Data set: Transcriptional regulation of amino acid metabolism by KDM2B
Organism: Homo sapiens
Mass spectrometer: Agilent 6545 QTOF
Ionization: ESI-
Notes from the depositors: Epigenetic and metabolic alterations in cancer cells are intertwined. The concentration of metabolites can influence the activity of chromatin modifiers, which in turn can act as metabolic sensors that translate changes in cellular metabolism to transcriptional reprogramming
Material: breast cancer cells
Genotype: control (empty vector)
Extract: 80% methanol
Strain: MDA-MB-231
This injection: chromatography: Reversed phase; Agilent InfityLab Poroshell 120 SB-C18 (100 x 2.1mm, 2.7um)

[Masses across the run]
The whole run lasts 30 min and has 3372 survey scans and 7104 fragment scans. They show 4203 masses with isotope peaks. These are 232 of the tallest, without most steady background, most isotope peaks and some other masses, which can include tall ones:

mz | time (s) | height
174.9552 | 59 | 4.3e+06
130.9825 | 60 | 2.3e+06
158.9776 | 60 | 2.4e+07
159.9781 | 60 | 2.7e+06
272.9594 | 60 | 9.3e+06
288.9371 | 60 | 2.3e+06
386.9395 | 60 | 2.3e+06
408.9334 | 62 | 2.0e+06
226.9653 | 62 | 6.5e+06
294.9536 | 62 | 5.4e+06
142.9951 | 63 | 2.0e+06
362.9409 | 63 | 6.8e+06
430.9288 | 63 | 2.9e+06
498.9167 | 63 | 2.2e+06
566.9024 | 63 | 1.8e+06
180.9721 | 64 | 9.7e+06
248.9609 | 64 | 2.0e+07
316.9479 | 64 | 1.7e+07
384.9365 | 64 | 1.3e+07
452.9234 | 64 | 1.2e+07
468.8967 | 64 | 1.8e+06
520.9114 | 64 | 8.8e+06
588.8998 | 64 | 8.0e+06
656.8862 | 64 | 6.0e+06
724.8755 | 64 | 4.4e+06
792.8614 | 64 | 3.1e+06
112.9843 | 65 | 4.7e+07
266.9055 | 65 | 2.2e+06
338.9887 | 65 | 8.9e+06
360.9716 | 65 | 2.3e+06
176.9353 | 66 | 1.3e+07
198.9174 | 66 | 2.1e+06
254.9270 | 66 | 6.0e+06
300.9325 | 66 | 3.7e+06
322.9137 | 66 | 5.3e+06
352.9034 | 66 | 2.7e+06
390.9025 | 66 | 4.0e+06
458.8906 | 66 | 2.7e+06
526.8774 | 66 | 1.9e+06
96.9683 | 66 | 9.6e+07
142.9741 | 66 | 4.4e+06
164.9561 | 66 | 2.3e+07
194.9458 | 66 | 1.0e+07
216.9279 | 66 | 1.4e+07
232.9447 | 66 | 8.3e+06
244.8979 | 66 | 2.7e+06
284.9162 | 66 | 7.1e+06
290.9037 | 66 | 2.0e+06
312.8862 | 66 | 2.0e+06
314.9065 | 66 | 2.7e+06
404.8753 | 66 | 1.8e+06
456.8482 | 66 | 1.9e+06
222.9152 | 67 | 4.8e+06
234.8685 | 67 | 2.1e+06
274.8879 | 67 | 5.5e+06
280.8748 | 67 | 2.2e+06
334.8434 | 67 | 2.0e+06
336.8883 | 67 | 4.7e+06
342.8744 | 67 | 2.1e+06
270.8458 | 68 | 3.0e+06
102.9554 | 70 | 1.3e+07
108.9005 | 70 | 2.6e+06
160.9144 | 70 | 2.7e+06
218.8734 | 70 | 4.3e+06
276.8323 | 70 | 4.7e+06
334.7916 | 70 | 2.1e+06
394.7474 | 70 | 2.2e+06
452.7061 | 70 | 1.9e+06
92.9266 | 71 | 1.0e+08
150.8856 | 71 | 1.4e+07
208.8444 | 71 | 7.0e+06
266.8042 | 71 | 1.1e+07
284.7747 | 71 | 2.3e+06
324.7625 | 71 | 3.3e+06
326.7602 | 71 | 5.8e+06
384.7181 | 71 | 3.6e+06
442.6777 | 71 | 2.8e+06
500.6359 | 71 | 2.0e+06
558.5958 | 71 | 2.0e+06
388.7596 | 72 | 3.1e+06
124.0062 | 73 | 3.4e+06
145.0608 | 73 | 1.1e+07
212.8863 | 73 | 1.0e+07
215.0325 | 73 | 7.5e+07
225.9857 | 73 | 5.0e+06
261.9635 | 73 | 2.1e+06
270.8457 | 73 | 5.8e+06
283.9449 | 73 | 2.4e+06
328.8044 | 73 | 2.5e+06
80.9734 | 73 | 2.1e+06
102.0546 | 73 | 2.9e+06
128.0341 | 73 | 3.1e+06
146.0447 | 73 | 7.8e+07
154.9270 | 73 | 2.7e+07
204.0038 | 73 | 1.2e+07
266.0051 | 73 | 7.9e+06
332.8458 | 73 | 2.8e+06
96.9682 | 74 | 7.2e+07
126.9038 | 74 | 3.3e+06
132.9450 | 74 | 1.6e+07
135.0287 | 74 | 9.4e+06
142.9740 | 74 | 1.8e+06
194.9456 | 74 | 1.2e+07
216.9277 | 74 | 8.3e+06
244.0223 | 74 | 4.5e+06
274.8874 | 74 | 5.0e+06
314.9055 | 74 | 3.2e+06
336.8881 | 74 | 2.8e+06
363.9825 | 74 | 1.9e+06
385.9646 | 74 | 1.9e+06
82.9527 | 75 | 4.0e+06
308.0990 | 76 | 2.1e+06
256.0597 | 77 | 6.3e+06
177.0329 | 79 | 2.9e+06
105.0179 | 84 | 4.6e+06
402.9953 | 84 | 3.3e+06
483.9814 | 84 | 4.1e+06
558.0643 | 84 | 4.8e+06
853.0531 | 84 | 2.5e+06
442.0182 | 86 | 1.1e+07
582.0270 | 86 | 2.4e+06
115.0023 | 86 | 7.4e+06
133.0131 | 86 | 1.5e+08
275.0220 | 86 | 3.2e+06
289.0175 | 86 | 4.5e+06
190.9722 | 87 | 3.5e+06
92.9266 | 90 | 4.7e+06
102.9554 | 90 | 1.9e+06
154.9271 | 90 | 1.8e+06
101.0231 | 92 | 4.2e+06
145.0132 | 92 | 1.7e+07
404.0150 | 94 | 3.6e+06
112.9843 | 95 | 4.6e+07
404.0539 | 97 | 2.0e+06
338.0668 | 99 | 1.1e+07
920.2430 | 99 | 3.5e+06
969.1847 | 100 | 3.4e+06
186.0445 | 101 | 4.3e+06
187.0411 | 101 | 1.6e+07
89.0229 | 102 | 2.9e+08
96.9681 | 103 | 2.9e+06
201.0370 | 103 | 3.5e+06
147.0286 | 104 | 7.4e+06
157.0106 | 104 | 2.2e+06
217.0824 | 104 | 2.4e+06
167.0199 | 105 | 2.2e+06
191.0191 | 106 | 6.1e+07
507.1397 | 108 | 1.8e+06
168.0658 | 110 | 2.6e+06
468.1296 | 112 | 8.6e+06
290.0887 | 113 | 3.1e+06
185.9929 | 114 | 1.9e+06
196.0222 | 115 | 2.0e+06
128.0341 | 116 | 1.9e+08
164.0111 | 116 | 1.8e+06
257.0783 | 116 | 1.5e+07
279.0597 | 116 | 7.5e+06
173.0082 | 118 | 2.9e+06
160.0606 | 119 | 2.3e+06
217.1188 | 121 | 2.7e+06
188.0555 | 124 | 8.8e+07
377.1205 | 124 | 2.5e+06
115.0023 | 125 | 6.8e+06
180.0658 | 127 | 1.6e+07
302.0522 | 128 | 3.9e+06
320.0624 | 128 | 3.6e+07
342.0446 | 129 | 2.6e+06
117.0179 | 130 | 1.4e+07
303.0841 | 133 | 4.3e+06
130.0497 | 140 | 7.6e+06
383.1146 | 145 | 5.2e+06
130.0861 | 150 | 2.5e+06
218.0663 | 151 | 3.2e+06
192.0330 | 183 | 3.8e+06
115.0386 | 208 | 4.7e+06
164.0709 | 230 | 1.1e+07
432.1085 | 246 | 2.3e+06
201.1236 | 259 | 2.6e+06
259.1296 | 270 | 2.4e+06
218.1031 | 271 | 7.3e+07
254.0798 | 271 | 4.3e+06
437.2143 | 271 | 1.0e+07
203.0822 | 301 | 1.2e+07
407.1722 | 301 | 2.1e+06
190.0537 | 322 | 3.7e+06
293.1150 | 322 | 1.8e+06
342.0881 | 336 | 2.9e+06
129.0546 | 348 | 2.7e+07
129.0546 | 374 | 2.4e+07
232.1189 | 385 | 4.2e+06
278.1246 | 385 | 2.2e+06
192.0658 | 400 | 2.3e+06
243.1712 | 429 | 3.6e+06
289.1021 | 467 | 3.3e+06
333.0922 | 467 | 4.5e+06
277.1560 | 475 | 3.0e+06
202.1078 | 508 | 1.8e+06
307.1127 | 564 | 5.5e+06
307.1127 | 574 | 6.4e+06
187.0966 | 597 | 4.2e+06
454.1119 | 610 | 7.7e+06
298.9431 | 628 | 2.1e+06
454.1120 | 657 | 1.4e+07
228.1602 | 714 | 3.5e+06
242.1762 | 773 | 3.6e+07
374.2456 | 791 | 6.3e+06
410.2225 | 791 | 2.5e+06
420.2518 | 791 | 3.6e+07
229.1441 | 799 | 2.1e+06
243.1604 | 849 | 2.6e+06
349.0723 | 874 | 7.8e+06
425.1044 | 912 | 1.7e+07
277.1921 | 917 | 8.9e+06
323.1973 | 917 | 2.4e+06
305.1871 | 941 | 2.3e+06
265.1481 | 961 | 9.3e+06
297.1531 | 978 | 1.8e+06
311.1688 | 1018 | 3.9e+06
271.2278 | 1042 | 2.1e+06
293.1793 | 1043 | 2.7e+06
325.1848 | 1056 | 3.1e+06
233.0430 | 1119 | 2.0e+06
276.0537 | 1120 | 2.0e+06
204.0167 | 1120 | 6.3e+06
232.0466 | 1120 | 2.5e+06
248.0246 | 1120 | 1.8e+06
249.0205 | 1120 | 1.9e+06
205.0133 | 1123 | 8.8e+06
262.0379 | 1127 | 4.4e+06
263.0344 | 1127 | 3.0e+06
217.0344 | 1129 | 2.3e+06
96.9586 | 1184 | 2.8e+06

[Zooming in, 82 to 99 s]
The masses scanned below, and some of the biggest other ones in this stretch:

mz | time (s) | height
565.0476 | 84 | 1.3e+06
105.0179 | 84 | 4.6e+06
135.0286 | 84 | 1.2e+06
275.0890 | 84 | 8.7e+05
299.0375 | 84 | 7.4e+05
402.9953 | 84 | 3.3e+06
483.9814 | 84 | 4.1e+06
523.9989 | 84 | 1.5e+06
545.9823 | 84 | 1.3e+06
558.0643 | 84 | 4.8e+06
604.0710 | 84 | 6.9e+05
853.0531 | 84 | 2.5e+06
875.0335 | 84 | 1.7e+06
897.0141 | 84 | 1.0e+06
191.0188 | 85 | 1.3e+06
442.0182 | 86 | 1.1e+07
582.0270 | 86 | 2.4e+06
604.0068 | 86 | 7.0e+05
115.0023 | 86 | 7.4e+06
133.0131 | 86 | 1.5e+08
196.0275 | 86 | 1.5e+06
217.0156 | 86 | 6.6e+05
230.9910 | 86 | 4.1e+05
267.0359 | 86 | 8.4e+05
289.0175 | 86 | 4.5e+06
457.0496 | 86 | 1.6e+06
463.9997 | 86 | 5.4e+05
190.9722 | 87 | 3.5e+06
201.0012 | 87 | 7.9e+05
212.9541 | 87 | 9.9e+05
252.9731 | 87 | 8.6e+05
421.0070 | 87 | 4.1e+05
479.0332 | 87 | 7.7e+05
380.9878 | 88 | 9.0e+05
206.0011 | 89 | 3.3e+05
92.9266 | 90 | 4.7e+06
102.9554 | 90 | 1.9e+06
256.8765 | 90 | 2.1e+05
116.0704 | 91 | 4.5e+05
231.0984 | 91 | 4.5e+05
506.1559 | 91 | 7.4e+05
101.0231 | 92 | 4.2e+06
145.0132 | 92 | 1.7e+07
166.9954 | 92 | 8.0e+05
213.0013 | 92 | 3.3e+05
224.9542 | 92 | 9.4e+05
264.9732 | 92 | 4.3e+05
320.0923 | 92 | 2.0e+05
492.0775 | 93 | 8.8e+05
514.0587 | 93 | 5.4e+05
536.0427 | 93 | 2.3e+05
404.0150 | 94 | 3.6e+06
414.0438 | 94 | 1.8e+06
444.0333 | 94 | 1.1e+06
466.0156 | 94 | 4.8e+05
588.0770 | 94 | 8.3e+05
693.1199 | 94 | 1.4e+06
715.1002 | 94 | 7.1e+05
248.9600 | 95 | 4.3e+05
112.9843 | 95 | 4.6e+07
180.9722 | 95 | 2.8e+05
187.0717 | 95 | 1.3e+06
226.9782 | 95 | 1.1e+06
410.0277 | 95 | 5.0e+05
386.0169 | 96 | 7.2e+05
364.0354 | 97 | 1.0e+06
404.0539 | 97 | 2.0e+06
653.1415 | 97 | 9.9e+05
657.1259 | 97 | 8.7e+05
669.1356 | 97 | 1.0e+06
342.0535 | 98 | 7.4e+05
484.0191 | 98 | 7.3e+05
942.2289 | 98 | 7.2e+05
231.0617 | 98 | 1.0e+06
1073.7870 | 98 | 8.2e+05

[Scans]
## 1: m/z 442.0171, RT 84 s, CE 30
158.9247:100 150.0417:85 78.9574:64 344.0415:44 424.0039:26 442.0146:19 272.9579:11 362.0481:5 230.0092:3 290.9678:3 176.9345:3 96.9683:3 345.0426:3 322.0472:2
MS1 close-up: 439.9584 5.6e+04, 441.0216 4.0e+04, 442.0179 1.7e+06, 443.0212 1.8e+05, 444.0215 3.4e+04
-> Level 2: Guanosine diphosphate | C10H15N5O11P2 | [M-H]- | Nc1nc(=O)c2ncn(C3OC(COP(=O)(O)OP(=O)(O)O)C(O)C3O)c2[nH]1

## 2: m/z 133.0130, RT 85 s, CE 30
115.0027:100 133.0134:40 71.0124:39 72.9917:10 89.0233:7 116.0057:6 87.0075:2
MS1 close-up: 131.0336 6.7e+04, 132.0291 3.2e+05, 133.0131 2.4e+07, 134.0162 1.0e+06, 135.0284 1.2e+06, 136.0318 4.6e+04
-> Unknown.

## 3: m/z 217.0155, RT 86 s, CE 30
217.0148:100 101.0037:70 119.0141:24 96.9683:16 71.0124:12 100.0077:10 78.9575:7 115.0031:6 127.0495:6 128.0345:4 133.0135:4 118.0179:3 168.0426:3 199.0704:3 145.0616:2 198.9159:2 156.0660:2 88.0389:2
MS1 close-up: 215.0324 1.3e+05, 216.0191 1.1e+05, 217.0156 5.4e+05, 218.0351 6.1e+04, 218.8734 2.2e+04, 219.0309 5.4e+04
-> No annotation.

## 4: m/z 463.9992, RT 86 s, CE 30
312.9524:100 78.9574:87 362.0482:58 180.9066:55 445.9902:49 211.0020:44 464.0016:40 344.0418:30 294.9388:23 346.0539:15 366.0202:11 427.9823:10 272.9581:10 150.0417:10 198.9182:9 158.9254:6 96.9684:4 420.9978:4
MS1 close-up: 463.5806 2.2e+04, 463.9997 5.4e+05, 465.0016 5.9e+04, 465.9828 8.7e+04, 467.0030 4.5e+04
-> Comes out with scan 1, and together they fit one molecule, C10H15N5O11P2, as [M-H]- there and [M+Na-2H]- here. So this ion is probably C10H13N5NaO11P2-.

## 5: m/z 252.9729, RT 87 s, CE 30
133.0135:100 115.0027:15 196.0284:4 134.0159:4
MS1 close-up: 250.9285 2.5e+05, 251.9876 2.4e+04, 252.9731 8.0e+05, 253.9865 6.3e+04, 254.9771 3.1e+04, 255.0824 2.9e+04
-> Likely formula C4H9O9P ([M+Na-2H]-, ion C4H7NaO9P-). This ion alone may not settle the call. (p = 0.80)

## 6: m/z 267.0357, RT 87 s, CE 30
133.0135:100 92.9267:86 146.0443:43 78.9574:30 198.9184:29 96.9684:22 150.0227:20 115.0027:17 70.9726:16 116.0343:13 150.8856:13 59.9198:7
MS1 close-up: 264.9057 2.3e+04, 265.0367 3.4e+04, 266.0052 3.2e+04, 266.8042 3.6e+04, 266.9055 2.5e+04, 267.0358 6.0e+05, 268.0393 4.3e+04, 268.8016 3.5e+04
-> Ion formula C8H11O10-; adduct and structure open.

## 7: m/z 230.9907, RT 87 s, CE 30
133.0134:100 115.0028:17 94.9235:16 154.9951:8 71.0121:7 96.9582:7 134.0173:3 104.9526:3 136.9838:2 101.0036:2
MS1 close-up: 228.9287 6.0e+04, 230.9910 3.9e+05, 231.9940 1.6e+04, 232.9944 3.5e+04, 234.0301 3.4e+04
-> Appears at about the same time as scan 5, and the two masses fit one molecule, C4H9O9P, as [M+Na-2H]- there and [M-H]- here. That would make the ion C4H8O9P-.

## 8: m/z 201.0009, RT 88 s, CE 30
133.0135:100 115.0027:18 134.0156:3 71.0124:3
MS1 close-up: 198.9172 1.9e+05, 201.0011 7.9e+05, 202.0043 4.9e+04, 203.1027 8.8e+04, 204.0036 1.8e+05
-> Likely formula C4H6O5 ([M-H+HCOONa]-, ion C5H6NaO7-). This ion alone may not settle the call. (p = 0.79)

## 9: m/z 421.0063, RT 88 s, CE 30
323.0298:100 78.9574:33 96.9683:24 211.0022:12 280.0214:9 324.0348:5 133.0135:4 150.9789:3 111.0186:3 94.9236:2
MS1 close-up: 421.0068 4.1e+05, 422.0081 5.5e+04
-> Ion formula C9H15N2O13P2-; adduct and structure open. This ion alone may not settle the call.

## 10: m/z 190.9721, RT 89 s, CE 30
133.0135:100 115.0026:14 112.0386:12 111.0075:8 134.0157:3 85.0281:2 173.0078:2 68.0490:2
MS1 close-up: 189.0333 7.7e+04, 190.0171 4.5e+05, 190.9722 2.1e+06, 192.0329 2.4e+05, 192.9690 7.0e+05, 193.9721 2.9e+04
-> Not annotated.

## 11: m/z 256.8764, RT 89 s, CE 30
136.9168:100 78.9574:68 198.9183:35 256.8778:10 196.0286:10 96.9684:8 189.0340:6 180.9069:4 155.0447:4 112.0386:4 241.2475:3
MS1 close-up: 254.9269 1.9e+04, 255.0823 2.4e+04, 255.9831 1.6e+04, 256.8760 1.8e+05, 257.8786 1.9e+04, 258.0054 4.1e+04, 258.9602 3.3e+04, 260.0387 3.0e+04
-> Likely inorganic or metal-containing ion. (p = 0.80)

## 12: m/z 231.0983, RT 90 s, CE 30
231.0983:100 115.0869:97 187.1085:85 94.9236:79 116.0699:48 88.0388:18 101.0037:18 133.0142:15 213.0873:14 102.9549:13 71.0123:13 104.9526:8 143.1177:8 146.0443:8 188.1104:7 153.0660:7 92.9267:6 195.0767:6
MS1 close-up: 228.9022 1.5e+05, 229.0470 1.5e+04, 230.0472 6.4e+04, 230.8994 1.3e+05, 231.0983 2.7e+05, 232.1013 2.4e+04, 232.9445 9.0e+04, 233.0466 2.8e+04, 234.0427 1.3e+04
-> Fragments: 213.0873 C9H13N2O4-, 146.0443 C5H8NO4-, 143.1177 C7H15N2O-, 116.0699 C5H10NO2-, 115.0869 C5H11N2O-, 88.0388 C3H6NO2-. [M-H]- of C9H16N2O5; a weak lead is H-val-asp-oh, CC(C)C(N)C(=O)NC(CC(=O)O)C(=O)O or something close to it.

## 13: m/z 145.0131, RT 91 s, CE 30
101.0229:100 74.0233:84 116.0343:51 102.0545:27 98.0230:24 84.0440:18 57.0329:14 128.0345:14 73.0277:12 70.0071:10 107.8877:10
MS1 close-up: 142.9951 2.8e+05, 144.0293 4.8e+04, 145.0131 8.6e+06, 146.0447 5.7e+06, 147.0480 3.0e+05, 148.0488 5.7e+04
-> Mass differences fit CO2 to 101.0229.

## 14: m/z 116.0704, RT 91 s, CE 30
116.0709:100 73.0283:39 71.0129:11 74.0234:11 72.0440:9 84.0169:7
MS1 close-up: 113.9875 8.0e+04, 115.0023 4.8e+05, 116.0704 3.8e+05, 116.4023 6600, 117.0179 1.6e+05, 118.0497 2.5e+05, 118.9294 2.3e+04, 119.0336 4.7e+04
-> Mass differences fit C3H6 to 74.0234, C2H7N to 71.0129.

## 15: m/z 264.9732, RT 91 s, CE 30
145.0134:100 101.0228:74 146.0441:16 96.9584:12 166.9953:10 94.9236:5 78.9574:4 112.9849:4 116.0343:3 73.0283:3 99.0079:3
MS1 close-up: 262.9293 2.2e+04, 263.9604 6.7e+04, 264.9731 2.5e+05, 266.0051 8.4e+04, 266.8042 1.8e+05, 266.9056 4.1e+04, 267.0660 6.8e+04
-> Mass differences fit H3PO4 to 166.9953. Best ion formula, uncertain: CH7N4O8P2-. Possibly formed in the source. Much of the strong signal is not assigned to this ion.

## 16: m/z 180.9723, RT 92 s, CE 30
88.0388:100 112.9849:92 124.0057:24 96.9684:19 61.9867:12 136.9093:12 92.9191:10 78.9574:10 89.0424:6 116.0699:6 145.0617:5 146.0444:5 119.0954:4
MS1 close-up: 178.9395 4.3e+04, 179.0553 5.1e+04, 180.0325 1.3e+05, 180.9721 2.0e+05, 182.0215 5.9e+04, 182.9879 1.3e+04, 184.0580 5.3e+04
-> Likely inorganic or metal-containing ion. (p = 0.80)

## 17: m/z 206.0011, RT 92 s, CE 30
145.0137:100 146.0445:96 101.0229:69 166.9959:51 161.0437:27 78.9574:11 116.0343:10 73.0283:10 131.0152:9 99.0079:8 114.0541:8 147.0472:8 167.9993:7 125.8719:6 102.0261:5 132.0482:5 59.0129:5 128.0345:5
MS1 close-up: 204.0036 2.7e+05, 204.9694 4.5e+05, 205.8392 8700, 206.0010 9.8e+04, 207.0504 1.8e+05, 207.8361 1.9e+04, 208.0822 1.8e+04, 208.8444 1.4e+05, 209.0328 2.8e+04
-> Unassigned.

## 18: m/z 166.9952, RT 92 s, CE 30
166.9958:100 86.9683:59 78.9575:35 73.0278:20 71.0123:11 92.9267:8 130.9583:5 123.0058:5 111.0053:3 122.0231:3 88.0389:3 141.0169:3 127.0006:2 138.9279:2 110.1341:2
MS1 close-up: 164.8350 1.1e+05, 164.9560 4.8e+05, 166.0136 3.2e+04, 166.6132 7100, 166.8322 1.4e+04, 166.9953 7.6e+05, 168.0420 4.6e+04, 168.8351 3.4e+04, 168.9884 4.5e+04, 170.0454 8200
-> Elutes with scan 15, which has this ion among its fragments, so it may be a piece formed before the scan. From this scan alone: Likely inorganic or metal-containing ion. (p = 0.80)

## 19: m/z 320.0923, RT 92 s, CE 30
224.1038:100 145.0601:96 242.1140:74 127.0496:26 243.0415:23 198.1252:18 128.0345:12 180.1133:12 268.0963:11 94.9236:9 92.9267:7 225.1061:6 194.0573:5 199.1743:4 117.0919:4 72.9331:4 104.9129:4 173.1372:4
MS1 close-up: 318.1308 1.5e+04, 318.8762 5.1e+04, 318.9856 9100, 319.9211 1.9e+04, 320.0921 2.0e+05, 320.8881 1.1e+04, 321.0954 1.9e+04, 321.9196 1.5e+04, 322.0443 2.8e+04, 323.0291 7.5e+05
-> Best ion formula, uncertain: C11H18N3O6S-. The call may need more than this one scan.

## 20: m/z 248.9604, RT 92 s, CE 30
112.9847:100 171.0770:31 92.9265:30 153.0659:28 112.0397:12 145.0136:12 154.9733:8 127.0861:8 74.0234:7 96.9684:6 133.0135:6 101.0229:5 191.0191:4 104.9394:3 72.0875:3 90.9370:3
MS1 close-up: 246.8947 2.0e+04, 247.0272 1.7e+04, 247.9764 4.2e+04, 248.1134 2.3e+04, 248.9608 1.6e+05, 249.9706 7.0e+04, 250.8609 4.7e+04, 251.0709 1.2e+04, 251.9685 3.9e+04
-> Ion formula C4F6NaO4-; adduct and structure open. This ion alone may not settle the call. Much of the strong signal is not assigned to this ion.

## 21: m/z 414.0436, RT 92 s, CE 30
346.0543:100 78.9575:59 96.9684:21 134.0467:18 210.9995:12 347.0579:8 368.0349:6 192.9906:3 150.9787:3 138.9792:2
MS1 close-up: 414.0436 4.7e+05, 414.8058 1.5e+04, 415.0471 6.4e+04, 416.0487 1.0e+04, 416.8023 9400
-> [M-H+HCOONa]- of C10H14N5O7P, probably adenosine 5'-monophosphate, Nc1ncnc2c1ncn2C1OC(COP(=O)(O)O)C(O)C1O. This ion alone may not settle the call. (p = 0.80)

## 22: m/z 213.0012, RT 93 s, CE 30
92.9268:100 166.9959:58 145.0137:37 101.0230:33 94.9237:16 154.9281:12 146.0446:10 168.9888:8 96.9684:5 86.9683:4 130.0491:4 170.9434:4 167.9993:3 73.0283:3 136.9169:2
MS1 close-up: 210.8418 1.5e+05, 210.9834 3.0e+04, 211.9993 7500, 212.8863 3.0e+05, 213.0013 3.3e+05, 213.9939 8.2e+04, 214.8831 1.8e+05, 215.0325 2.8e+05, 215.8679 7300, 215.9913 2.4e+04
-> Best ion formula, uncertain: C6H6NaO7-. This ion alone may not settle the call. Much of the strong signal is not assigned to this ion.

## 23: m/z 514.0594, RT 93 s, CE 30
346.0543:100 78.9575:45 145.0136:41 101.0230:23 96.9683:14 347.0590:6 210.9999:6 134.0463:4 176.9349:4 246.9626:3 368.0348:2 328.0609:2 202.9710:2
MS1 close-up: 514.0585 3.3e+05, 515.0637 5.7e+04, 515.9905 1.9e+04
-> Likely formula C15H20N5O12P ([M+Na-2H]-, ion C15H18N5NaO12P-). This ion alone may not settle the call. (p = 0.90)

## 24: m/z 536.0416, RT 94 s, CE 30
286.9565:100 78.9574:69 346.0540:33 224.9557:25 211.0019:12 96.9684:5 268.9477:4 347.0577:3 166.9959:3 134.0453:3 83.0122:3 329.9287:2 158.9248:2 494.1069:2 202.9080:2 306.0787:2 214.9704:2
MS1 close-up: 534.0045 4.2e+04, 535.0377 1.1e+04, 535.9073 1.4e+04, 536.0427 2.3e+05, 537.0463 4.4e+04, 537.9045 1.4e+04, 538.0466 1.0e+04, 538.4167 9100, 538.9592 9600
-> Likely inorganic or metal-containing ion. (p = 0.80)

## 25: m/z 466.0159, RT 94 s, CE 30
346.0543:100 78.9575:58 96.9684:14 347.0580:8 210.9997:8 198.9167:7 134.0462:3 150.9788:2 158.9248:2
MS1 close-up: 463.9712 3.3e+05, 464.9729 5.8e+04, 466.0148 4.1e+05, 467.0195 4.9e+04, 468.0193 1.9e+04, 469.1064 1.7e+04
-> Best ion formula, uncertain: C10H15N5NaO11P2-. This ion alone may not settle the call.

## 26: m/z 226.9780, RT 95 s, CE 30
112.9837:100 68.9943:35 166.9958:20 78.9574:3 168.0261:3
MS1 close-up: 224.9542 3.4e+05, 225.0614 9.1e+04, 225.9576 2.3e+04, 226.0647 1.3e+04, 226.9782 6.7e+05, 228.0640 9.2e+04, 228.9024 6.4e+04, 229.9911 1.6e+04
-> Ion formula C4HF6O4-; adduct and structure open. A better scan would help confirm this. (p = 0.94)

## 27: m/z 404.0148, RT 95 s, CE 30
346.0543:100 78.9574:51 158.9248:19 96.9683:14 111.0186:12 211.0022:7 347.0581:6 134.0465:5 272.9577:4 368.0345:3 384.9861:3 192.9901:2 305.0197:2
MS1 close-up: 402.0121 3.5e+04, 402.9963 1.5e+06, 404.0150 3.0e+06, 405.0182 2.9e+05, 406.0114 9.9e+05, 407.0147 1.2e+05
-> Best ion formula, uncertain: C10H13ClN5NaO7P-. This ion alone may not settle the call. (p = 0.82)

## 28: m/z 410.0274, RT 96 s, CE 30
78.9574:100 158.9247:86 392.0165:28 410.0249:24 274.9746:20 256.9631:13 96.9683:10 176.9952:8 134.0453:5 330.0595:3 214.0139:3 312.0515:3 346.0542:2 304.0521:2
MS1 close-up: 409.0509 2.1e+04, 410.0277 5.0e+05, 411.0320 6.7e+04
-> [M-H]- of C10H15N5O9P2, probably 2'-deoxyadenosine 5'-diphosphate, Nc1ncnc2c1ncn2C1CC(O)C(COP(=O)(O)OP(=O)(O)O)O1. Much of the strong signal is not assigned to this ion.

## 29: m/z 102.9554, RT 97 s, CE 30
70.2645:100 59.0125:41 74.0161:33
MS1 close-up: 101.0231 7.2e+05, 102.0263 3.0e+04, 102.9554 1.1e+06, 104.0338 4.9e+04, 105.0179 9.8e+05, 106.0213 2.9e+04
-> Likely inorganic or metal-containing ion. A better scan would help confirm this. (p = 0.78)

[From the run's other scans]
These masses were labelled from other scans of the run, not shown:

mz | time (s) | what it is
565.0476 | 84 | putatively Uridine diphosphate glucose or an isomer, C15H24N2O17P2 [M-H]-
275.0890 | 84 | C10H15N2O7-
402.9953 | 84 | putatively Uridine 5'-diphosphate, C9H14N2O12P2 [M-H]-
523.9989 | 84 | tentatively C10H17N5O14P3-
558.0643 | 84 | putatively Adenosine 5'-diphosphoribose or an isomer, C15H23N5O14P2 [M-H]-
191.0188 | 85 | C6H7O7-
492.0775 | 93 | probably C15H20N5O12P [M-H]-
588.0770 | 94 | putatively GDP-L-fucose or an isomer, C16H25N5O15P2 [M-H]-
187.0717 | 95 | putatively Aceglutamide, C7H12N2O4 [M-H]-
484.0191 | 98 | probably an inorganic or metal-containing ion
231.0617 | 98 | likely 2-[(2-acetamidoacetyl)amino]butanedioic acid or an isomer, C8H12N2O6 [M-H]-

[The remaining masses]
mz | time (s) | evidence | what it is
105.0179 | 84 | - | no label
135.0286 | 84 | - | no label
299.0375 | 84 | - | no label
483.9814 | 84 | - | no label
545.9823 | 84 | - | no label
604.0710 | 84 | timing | probably [M+HCOO]- of the molecule that gives 558.0643 (putatively Adenosine 5'-diphosphoribose or an isomer)
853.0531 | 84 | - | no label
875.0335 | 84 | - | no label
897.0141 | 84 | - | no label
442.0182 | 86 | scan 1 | putatively Guanosine diphosphate, C10H15N5O11P2 [M-H]-
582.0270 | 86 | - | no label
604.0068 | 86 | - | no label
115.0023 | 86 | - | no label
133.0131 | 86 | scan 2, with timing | probably [M-H]- of the molecule that gives 201.0012 (C4H6O5)
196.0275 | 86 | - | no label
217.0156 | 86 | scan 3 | no label
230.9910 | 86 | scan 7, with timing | probably [M-H]- of the molecule that gives 252.9731 (C4H9O9P)
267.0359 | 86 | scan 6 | probably C8H11O10-
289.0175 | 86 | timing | probably [2M+Na-2H]- of the molecule that gives 201.0012 (C4H6O5)
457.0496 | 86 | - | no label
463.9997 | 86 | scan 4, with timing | probably [M+Na-2H]- of the molecule that gives 442.0182 (putatively Guanosine diphosphate)
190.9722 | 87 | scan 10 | no label
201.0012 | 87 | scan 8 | probably C4H6O5 [M-H+HCOONa]-
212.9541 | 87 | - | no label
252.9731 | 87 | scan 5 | probably C4H9O9P [M+Na-2H]-
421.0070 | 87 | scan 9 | probably C9H15N2O13P2-
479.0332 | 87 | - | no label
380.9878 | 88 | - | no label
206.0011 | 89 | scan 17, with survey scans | probably an isotope peak of 204.0036
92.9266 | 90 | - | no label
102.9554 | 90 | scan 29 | probably an inorganic or metal-containing ion
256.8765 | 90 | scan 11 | probably an inorganic or metal-containing ion
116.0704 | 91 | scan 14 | no label
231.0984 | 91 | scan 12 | tentatively H-val-asp-oh or an isomer, C9H16N2O5 [M-H]-
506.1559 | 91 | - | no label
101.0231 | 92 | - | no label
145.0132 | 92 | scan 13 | no label
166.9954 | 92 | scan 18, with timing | probably an in-source fragment of the molecule that gives 264.9732 (tentatively CH7N4O8P2-)
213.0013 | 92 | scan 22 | tentatively C6H6NaO7- (the spectrum may be mixed)
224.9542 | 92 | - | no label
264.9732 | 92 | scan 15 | tentatively CH7N4O8P2- (the spectrum may be mixed)
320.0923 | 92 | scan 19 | tentatively C11H18N3O6S-
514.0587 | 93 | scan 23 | probably C15H20N5O12P [M+Na-2H]-
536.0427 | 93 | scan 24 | probably an inorganic or metal-containing ion
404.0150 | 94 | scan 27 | tentatively C10H13ClN5NaO7P-
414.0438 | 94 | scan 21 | likely adenosine 5'-monophosphate, C10H14N5O7P [M-H+HCOONa]-
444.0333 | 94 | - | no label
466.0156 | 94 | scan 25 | tentatively C10H15N5NaO11P2-
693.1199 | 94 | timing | probably [2M-H]- of the molecule that gives 414.0438 (likely adenosine 5'-monophosphate)
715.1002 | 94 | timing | probably [2M+Na-2H]- of the molecule that gives 414.0438 (likely adenosine 5'-monophosphate)
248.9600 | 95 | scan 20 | probably C4F6NaO4- (the spectrum may be mixed)
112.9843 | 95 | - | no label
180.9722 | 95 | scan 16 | probably an inorganic or metal-containing ion
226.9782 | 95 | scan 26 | probably C4HF6O4-
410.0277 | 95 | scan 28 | likely 2'-deoxyadenosine 5'-diphosphate, C10H15N5O9P2 [M-H]- (the spectrum may be mixed)
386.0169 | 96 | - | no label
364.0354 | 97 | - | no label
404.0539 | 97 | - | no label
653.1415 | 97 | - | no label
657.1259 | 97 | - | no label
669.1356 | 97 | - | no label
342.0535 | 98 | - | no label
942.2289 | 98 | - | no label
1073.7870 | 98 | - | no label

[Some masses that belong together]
- At 84 s, 2 masses probably come from one molecule, putatively Adenosine 5'-diphosphoribose or an isomer (C15H23N5O14P2): 558.0643 [M-H]- and 604.0710 [M+HCOO]-.
- At 86 s, 2 masses probably come from one molecule, putatively Guanosine diphosphate (C10H15N5O11P2): 442.0182 [M-H]- and 463.9997 [M+Na-2H]-.
- At 87 s, 2 masses probably come from one molecule, C4H9O9P: 252.9731 [M+Na-2H]- and 230.9910 [M-H]-.
- At 87 s, 3 masses probably come from one molecule, C4H6O5: 201.0012 [M-H+HCOONa]-, 133.0131 [M-H]- and 289.0175 [2M+Na-2H]-.
- At 94 s, 3 masses probably come from one molecule, likely adenosine 5'-monophosphate (C10H14N5O7P): 414.0438 [M-H+HCOONa]-, 693.1199 [2M-H]- and 715.1002 [2M+Na-2H]-.